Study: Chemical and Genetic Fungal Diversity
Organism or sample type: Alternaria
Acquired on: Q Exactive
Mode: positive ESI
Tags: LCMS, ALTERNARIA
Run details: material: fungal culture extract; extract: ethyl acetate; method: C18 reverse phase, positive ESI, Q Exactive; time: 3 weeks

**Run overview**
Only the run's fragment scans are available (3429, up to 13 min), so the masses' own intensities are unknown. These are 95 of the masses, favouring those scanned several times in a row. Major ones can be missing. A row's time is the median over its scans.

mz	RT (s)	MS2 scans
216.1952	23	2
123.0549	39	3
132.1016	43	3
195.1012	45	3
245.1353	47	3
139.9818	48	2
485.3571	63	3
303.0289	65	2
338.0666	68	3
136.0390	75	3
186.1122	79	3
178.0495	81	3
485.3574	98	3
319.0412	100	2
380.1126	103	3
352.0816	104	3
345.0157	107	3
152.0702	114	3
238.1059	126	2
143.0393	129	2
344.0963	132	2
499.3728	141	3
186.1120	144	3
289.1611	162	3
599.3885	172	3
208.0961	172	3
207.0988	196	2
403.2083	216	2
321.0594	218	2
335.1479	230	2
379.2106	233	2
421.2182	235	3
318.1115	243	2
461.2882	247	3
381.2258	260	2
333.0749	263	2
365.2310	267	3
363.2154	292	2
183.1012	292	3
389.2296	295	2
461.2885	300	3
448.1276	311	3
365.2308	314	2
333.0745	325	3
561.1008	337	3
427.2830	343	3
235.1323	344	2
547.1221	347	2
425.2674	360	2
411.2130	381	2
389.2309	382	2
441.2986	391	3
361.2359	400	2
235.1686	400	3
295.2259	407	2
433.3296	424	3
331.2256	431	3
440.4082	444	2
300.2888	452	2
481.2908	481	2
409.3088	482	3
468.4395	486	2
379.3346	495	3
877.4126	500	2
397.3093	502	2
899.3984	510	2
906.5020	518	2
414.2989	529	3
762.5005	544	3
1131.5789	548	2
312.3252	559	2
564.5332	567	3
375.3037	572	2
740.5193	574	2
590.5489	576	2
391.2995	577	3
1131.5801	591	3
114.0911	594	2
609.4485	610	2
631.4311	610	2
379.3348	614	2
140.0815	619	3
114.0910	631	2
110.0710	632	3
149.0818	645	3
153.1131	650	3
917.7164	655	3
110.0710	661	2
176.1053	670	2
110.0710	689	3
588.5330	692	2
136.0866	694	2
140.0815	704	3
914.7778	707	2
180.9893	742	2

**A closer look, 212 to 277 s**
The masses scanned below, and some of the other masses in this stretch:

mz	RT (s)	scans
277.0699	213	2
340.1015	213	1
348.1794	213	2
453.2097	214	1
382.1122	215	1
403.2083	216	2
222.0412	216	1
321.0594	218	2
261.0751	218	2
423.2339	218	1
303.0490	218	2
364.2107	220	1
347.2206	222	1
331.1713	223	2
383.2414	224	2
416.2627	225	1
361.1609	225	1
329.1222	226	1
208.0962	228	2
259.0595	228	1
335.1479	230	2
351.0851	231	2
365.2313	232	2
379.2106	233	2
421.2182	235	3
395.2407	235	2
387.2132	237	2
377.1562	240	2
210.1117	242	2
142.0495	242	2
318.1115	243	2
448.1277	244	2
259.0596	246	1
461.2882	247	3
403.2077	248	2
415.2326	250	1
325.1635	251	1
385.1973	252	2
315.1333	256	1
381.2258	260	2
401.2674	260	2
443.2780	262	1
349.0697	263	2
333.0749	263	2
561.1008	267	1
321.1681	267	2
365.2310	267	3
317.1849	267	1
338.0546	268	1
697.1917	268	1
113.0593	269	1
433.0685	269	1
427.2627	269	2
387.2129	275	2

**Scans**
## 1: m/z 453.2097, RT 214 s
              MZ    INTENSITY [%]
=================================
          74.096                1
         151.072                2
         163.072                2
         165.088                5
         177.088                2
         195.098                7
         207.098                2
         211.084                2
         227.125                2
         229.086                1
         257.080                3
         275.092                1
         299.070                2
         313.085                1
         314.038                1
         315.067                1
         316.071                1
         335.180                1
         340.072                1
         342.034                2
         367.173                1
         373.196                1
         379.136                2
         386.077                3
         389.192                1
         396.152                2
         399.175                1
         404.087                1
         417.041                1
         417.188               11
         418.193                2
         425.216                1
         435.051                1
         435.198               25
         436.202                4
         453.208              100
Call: Ion C21H34NaO9+, likely [M+Na]+ of C21H34O9; structure open.
Peak assignments: 151.072 C7H12NaO2+ | 163.072 C8H12NaO2+ | 165.088 C8H14NaO2+ | 177.088 C9H14NaO2+ | 195.098 C9H16NaO3+ | 207.098 C10H16NaO3+ | 227.125 C10H20NaO4+ | 367.173 C19H27O7+ | 379.136 C17H24NaO8+ loss of C4H10O | 435.198 C21H32NaO8+ loss of H2O | 453.208 C21H34NaO9+ precursor

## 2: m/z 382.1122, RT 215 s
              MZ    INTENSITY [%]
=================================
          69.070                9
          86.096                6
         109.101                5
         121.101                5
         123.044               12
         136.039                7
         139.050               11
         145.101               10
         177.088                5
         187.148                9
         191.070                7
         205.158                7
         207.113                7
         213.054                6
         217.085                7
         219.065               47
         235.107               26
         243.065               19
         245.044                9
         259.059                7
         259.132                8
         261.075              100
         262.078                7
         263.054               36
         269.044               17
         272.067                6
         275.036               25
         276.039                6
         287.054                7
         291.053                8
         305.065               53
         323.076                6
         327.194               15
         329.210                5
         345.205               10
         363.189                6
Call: Ion C17H20NO9+, likely [M+NH4]+ of C17H16O9; structure open.
Peak assignments: 69.070 C5H9+ | 109.101 C8H13+ | 121.101 C9H13+ | 123.044 C7H7O2+ | 145.101 C11H13+ | 187.148 C14H19+ | 191.070 C11H11O3+ | 213.054 C13H9O3+ | 217.085 C13H13O3+ | 219.065 C12H11O4+ | 243.065 C14H11O4+ | 245.044 C13H9O5+ | 259.059 C14H11O5+ | 261.075 C14H13O5+ | 263.054 C13H11O6+ | 269.044 C15H9O5+ | 287.054 C15H11O6+ | 305.065 C15H13O7+ loss of C2H7NO2 | 323.076 C15H15O8+ loss of C2H5NO

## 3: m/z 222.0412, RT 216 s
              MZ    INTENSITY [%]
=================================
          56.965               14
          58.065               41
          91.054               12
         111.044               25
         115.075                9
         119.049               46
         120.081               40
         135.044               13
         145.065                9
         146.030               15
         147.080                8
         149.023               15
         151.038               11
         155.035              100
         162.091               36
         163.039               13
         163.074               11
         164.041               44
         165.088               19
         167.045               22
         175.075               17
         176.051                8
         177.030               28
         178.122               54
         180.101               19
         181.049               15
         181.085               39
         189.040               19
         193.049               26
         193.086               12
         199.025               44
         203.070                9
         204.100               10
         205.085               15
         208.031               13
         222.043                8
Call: Fragments with one fitting formula: 115.075 C6H11O2+, 111.044 C6H7O2+, 91.054 C7H7+.

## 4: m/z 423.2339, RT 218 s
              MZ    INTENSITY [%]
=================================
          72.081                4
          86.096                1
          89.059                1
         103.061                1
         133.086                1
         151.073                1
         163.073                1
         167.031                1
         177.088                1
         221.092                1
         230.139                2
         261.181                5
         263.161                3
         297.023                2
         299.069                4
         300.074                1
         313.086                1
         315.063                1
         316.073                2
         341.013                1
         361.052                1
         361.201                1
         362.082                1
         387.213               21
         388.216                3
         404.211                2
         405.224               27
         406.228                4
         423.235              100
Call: Ion C21H36NaO7+, likely [M+Na]+ of C21H36O7; structure open.
Peak assignments: 89.059 C4H9O2+ | 261.181 C15H26NaO2+ | 263.161 C14H24NaO3+ | 405.224 C21H34NaO6+ loss of H2O | 423.235 C21H36NaO7+ precursor

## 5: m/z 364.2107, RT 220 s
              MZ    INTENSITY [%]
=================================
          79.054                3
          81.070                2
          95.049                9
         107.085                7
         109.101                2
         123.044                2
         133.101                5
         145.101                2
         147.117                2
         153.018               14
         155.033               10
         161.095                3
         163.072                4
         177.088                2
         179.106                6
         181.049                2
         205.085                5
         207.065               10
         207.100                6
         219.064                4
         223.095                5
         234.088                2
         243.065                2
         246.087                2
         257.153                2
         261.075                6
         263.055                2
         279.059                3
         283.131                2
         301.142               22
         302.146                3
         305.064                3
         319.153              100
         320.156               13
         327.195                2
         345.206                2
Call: Composition C20H30NO5+; not identified further.
Peak assignments: 95.049 C6H7O+ | 107.085 C8H11+ | 133.101 C10H13+ | 153.018 C7H5O4+ | 155.033 C7H7O4+ | 179.106 C11H15O2+ | 205.085 C12H13O3+ | 207.065 C11H11O4+ | 207.100 C12H15O3+ | 301.142 C18H21O4+ | 319.153 C18H23O5+ loss of C2H7N

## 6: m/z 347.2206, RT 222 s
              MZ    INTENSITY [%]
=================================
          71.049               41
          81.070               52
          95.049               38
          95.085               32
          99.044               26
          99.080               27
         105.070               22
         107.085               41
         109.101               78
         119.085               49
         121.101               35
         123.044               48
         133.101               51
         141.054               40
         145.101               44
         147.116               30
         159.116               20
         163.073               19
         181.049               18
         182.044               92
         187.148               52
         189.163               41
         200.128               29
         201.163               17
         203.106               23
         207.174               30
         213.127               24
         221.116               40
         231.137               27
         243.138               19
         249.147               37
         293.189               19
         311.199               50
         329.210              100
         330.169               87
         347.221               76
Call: Composition C21H31O4+; not identified further.
Peak assignments: 71.049 C4H7O+ | 81.070 C6H9+ | 95.049 C6H7O+ | 95.085 C7H11+ | 99.044 C5H7O2+ | 99.080 C6H11O+ | 105.070 C8H9+ | 107.085 C8H11+ | 109.101 C8H13+ | 119.085 C9H11+ | 121.101 C9H13+ | 123.044 C7H7O2+ | 133.101 C10H13+ | 141.054 C7H9O3+ | 145.101 C11H13+ | 147.116 C11H15+ | 159.116 C12H15+ | 181.049 C9H9O4+ | 187.148 C14H19+ | 189.163 C14H21+ | 201.163 C15H21+ | 203.106 C13H15O2+ | 207.174 C14H23O+ | 213.127 C15H17O+ | 221.116 C13H17O3+ | 231.137 C15H19O2+ | 243.138 C16H19O2+ | 249.147 C15H21O3+ loss of C6H10O | 293.189 C21H25O+ loss of 3 H2O | 311.199 C21H27O2+ loss of 2 H2O | 329.210 C21H29O3+ loss of H2O | 347.221 C21H31O4+ precursor

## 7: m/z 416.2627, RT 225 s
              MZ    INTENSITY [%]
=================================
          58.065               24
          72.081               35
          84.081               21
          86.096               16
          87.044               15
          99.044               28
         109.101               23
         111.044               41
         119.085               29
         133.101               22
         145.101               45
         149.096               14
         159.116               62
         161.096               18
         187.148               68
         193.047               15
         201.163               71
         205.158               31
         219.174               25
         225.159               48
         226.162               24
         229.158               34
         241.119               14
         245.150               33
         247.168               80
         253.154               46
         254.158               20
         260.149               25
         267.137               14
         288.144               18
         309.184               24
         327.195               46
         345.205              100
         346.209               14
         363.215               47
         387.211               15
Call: Composition C21H38NO7+; not identified further.
Peak assignments: 87.044 C4H7O2+ | 99.044 C5H7O2+ | 109.101 C8H13+ | 111.044 C6H7O2+ | 119.085 C9H11+ | 133.101 C10H13+ | 145.101 C11H13+ | 149.096 C10H13O+ | 159.116 C12H15+ | 161.096 C11H13O+ | 187.148 C14H19+ | 201.163 C15H21+ | 205.158 C14H21O+ | 219.174 C15H23O+ | 260.149 C12H22NO5+ | 288.144 C13H22NO6+ | 327.195 C21H27O3+ | 345.205 C21H29O4+ | 363.215 C21H31O5+ loss of 2 H2O + NH3

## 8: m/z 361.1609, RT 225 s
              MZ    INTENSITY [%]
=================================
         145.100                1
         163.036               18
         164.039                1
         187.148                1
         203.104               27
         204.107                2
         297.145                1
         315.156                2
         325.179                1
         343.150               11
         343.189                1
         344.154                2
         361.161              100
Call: Ion C18H26NaO6+, likely [M+Na]+ of C18H26O6; structure open.
Peak assignments: 163.036 C7H8NaO3+ | 203.104 C11H16NaO2+ | 315.156 C17H24NaO4+ loss of CH2O2 | 343.150 C18H24NaO5+ loss of H2O | 361.161 C18H26NaO6+ precursor

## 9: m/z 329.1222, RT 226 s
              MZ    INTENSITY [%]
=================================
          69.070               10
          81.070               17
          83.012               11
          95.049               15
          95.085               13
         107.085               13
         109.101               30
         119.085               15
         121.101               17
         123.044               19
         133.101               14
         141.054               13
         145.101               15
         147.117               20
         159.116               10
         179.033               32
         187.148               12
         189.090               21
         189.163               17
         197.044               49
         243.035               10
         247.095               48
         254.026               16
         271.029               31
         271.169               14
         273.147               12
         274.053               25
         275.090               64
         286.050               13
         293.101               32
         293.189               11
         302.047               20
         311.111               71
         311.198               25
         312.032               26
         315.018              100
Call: Ion C15H21O8+, likely [M+H]+ of C15H20O8; structure open.
Peak assignments: 69.070 C5H9+ | 81.070 C6H9+ | 83.012 C4H3O2+ | 95.049 C6H7O+ | 95.085 C7H11+ | 107.085 C8H11+ | 109.101 C8H13+ | 119.085 C9H11+ | 121.101 C9H13+ | 123.044 C7H7O2+ | 133.101 C10H13+ | 141.054 C7H9O3+ | 145.101 C11H13+ | 147.117 C11H15+ | 159.116 C12H15+ | 179.033 C9H7O4+ | 189.090 C12H13O2+ | 197.044 C9H9O5+ | 247.095 C14H15O4+ | 275.090 C15H15O5+ loss of 3 H2O | 293.101 C15H17O6+ loss of 2 H2O | 311.111 C15H19O7+ loss of H2O

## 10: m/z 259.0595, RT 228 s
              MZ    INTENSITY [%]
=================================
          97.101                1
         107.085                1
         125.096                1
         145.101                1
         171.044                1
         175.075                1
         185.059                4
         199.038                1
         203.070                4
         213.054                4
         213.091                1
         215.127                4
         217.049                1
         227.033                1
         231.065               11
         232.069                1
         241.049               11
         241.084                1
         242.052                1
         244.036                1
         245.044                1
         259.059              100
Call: Composition C14H11O5+; not identified further.
Peak assignments: 171.044 C11H7O2+ loss of C3H4O3 | 175.075 C11H11O2+ loss of C3O3 | 185.059 C12H9O2+ loss of C2H2O3 | 199.038 C12H7O3+ loss of C2H4O2 | 203.070 C12H11O3+ loss of C2O2 | 213.054 C13H9O3+ loss of CH2O2 | 217.049 C12H9O4+ loss of C2H2O | 227.033 C13H7O4+ loss of CH4O | 231.065 C13H11O4+ loss of CO | 241.049 C14H9O4+ loss of H2O | 245.044 C13H9O5+ loss of CH2 | 259.059 C14H11O5+ precursor

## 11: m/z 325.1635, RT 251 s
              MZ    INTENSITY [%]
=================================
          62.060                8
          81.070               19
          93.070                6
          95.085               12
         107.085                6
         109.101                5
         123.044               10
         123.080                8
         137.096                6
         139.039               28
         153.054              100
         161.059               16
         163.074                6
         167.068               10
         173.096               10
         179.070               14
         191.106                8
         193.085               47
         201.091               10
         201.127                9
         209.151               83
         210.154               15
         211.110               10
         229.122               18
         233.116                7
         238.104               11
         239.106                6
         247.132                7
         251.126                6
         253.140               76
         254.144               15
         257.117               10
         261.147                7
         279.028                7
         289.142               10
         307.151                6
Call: Ion C17H25O6+, likely [M+H]+ of C17H24O6; structure open.
Peak assignments: 81.070 C6H9+ | 93.070 C7H9+ | 95.085 C7H11+ | 107.085 C8H11+ | 109.101 C8H13+ | 123.044 C7H7O2+ | 123.080 C8H11O+ | 137.096 C9H13O+ | 139.039 C7H7O3+ | 153.054 C8H9O3+ | 161.059 C10H9O2+ | 163.074 C10H11O2+ | 173.096 C12H13O+ | 179.070 C10H11O3+ | 191.106 C12H15O2+ | 193.085 C11H13O3+ | 201.127 C14H17O+ | 229.122 C15H17O2+ | 233.116 C14H17O3+ loss of C3H8O3 | 239.106 C16H15O2+ | 247.132 C15H19O3+ loss of C2H6O3 | 257.117 C16H17O3+ | 261.147 C16H21O3+ loss of CH2O2 + H2O | 289.142 C17H21O4+ loss of 2 H2O

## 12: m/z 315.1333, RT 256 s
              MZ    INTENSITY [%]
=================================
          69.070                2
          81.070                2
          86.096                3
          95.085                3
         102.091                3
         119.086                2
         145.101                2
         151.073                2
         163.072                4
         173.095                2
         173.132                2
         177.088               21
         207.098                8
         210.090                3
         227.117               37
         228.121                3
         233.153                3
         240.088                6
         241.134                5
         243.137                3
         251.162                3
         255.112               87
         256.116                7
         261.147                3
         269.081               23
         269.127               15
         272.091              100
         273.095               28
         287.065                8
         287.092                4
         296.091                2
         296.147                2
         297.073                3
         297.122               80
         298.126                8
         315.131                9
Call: Ion C17H19N2O4+, likely [M+H]+ of C17H18N2O4; structure open. A better scan would help confirm this.
Peak assignments: 227.117 C14H15N2O+ loss of C3H4O3 | 255.112 C15H15N2O2+ loss of C2H4O2 | 269.081 C16H13O4+ loss of CH6N2 | 269.127 C16H17N2O2+ loss of CH2O2 | 272.091 C15H14NO4+ loss of C2H5N | 297.122 C17H17N2O3+ loss of H2O | 315.131 C17H19N2O4+ precursor

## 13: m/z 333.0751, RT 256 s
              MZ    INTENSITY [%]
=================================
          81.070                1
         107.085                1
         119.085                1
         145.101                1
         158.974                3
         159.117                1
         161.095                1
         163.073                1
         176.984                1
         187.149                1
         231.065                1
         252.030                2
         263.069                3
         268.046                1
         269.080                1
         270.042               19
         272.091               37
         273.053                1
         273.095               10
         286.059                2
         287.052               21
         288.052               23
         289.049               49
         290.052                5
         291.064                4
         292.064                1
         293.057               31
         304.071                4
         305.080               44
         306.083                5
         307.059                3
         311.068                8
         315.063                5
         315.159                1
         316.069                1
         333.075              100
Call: Ion formula probably C20H13O5+. A better scan would help confirm this.

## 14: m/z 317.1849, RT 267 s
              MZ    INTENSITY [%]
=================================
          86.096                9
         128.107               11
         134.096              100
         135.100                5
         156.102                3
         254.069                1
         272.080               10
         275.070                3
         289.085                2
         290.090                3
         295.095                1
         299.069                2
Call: Ion formula probably C18H25N2O3+. Class: Carboxylic acids and derivatives.
Peak assignments: 86.096 C5H12N+ | 128.107 C7H14NO+ | 134.096 C9H12N+
Ranked candidates for C18H26N2O4 [M+H-H2O]+: Simplicilliumtide H, CCC(C)C(NC(C)=O)C(=O)N(C)C(Cc1ccccc1)C(=O)O, p=34% | CC(=O)NC(CC(C)C)C(=O)N(C)C(Cc1ccccc1)C(=O)O (in silico), p=6% | not listed, p=60%

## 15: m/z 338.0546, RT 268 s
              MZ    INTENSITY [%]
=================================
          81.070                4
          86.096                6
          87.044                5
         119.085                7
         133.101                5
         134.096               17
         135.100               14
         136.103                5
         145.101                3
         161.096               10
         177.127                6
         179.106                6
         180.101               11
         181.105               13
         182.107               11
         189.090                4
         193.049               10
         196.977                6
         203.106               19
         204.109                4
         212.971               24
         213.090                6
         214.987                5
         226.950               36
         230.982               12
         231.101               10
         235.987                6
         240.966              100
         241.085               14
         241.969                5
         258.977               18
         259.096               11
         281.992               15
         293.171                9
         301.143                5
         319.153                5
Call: Likely inorganic or metal-containing ion. A better scan would help confirm this.

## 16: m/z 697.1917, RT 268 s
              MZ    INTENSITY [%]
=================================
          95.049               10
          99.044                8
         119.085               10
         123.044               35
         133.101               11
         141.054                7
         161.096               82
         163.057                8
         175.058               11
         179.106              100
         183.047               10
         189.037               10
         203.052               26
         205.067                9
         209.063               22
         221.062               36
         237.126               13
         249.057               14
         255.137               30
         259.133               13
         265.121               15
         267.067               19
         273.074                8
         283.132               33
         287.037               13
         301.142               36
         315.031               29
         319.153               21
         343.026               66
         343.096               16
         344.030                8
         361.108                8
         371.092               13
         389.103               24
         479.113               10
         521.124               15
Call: Fragments with one fitting formula: 141.054 C7H9O3+, 133.101 C10H13+, 123.044 C7H7O2+, 119.085 C9H11+, 99.044 C5H7O2+, 95.049 C6H7O+.

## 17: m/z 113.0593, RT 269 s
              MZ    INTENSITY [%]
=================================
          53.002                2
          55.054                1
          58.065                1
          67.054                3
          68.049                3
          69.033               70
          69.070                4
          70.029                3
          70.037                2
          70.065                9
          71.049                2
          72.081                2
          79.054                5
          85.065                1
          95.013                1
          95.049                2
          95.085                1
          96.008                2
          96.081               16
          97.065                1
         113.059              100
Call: Fragments with one fitting formula: 79.054 C6H7+, 69.070 C5H9+, 69.033 C4H5O+.

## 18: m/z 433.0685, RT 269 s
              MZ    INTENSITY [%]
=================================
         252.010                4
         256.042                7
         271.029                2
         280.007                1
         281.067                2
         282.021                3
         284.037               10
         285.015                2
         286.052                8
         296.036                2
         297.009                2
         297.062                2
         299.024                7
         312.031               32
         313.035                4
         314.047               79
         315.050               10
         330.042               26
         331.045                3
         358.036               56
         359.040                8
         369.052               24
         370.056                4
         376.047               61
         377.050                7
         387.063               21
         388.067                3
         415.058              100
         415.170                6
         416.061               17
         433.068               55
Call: Reads as iron adduct ion (FeC18H21N2O7+).

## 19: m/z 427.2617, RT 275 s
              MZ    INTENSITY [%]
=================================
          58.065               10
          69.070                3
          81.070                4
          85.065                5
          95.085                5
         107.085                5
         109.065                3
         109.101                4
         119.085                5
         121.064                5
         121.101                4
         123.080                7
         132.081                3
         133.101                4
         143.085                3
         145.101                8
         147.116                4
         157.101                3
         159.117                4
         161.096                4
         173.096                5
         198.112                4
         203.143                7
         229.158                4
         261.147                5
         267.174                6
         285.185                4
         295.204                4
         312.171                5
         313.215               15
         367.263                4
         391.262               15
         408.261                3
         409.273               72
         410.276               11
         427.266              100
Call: Fragments with one fitting formula: 159.117 C12H15+, 147.116 C11H15+, 145.101 C11H13+, 133.101 C10H13+, 123.080 C8H11O+, 121.101 C9H13+, 121.064 C8H9O+, 119.085 C9H11+, 109.101 C8H13+, 107.085 C8H11+, 95.085 C7H11+, 85.065 C5H9O+, 81.070 C6H9+, 58.065 C3H8N+.

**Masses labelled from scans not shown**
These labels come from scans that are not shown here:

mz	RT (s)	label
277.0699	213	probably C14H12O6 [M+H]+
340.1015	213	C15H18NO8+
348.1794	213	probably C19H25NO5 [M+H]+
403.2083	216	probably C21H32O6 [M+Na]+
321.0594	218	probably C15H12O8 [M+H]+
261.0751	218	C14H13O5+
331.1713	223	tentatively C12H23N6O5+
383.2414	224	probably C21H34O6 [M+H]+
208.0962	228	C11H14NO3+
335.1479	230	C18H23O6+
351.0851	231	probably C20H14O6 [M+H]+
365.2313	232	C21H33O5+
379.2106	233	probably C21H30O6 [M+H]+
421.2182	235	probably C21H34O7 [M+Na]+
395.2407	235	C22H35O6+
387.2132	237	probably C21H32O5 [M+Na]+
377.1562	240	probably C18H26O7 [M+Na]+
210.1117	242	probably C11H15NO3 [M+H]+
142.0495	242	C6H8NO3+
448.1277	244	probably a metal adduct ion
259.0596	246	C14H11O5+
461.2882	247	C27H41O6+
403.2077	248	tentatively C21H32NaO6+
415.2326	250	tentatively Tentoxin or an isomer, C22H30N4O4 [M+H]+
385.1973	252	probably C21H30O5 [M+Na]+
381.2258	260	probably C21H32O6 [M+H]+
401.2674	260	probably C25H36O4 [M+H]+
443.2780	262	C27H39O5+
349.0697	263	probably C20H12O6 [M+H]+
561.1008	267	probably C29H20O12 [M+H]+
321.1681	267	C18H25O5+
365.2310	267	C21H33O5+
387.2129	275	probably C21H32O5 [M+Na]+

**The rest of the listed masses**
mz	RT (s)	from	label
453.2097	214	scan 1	probably C21H34O9 [M+Na]+
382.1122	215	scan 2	probably C17H16O9 [M+NH4]+
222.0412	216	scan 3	unknown
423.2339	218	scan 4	probably C21H36O7 [M+Na]+
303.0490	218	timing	probably [M+H-H2O]+ of the molecule that gives 321.0594 (C15H12O8)
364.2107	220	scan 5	C20H30NO5+
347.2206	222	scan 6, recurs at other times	C21H31O4+ (perhaps background, or a peak's tail)
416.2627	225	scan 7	C21H38NO7+
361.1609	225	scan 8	probably C18H26O6 [M+Na]+
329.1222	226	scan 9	probably C15H20O8 [M+H]+
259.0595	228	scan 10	C14H11O5+
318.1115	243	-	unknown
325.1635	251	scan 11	probably C17H24O6 [M+H]+
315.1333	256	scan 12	probably C17H18N2O4 [M+H]+
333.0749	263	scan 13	tentatively C20H13O5+
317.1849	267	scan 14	tentatively C18H25N2O3+
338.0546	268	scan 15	probably an inorganic or metal-containing ion
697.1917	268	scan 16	unknown
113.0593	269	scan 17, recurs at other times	unknown (perhaps background, or a peak's tail)
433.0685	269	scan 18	probably an iron adduct ion
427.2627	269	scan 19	unknown

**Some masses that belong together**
- At 218 s, 2 masses probably come from one molecule, C15H12O8: 321.0594 [M+H]+ and 303.0490 [M+H-H2O]+.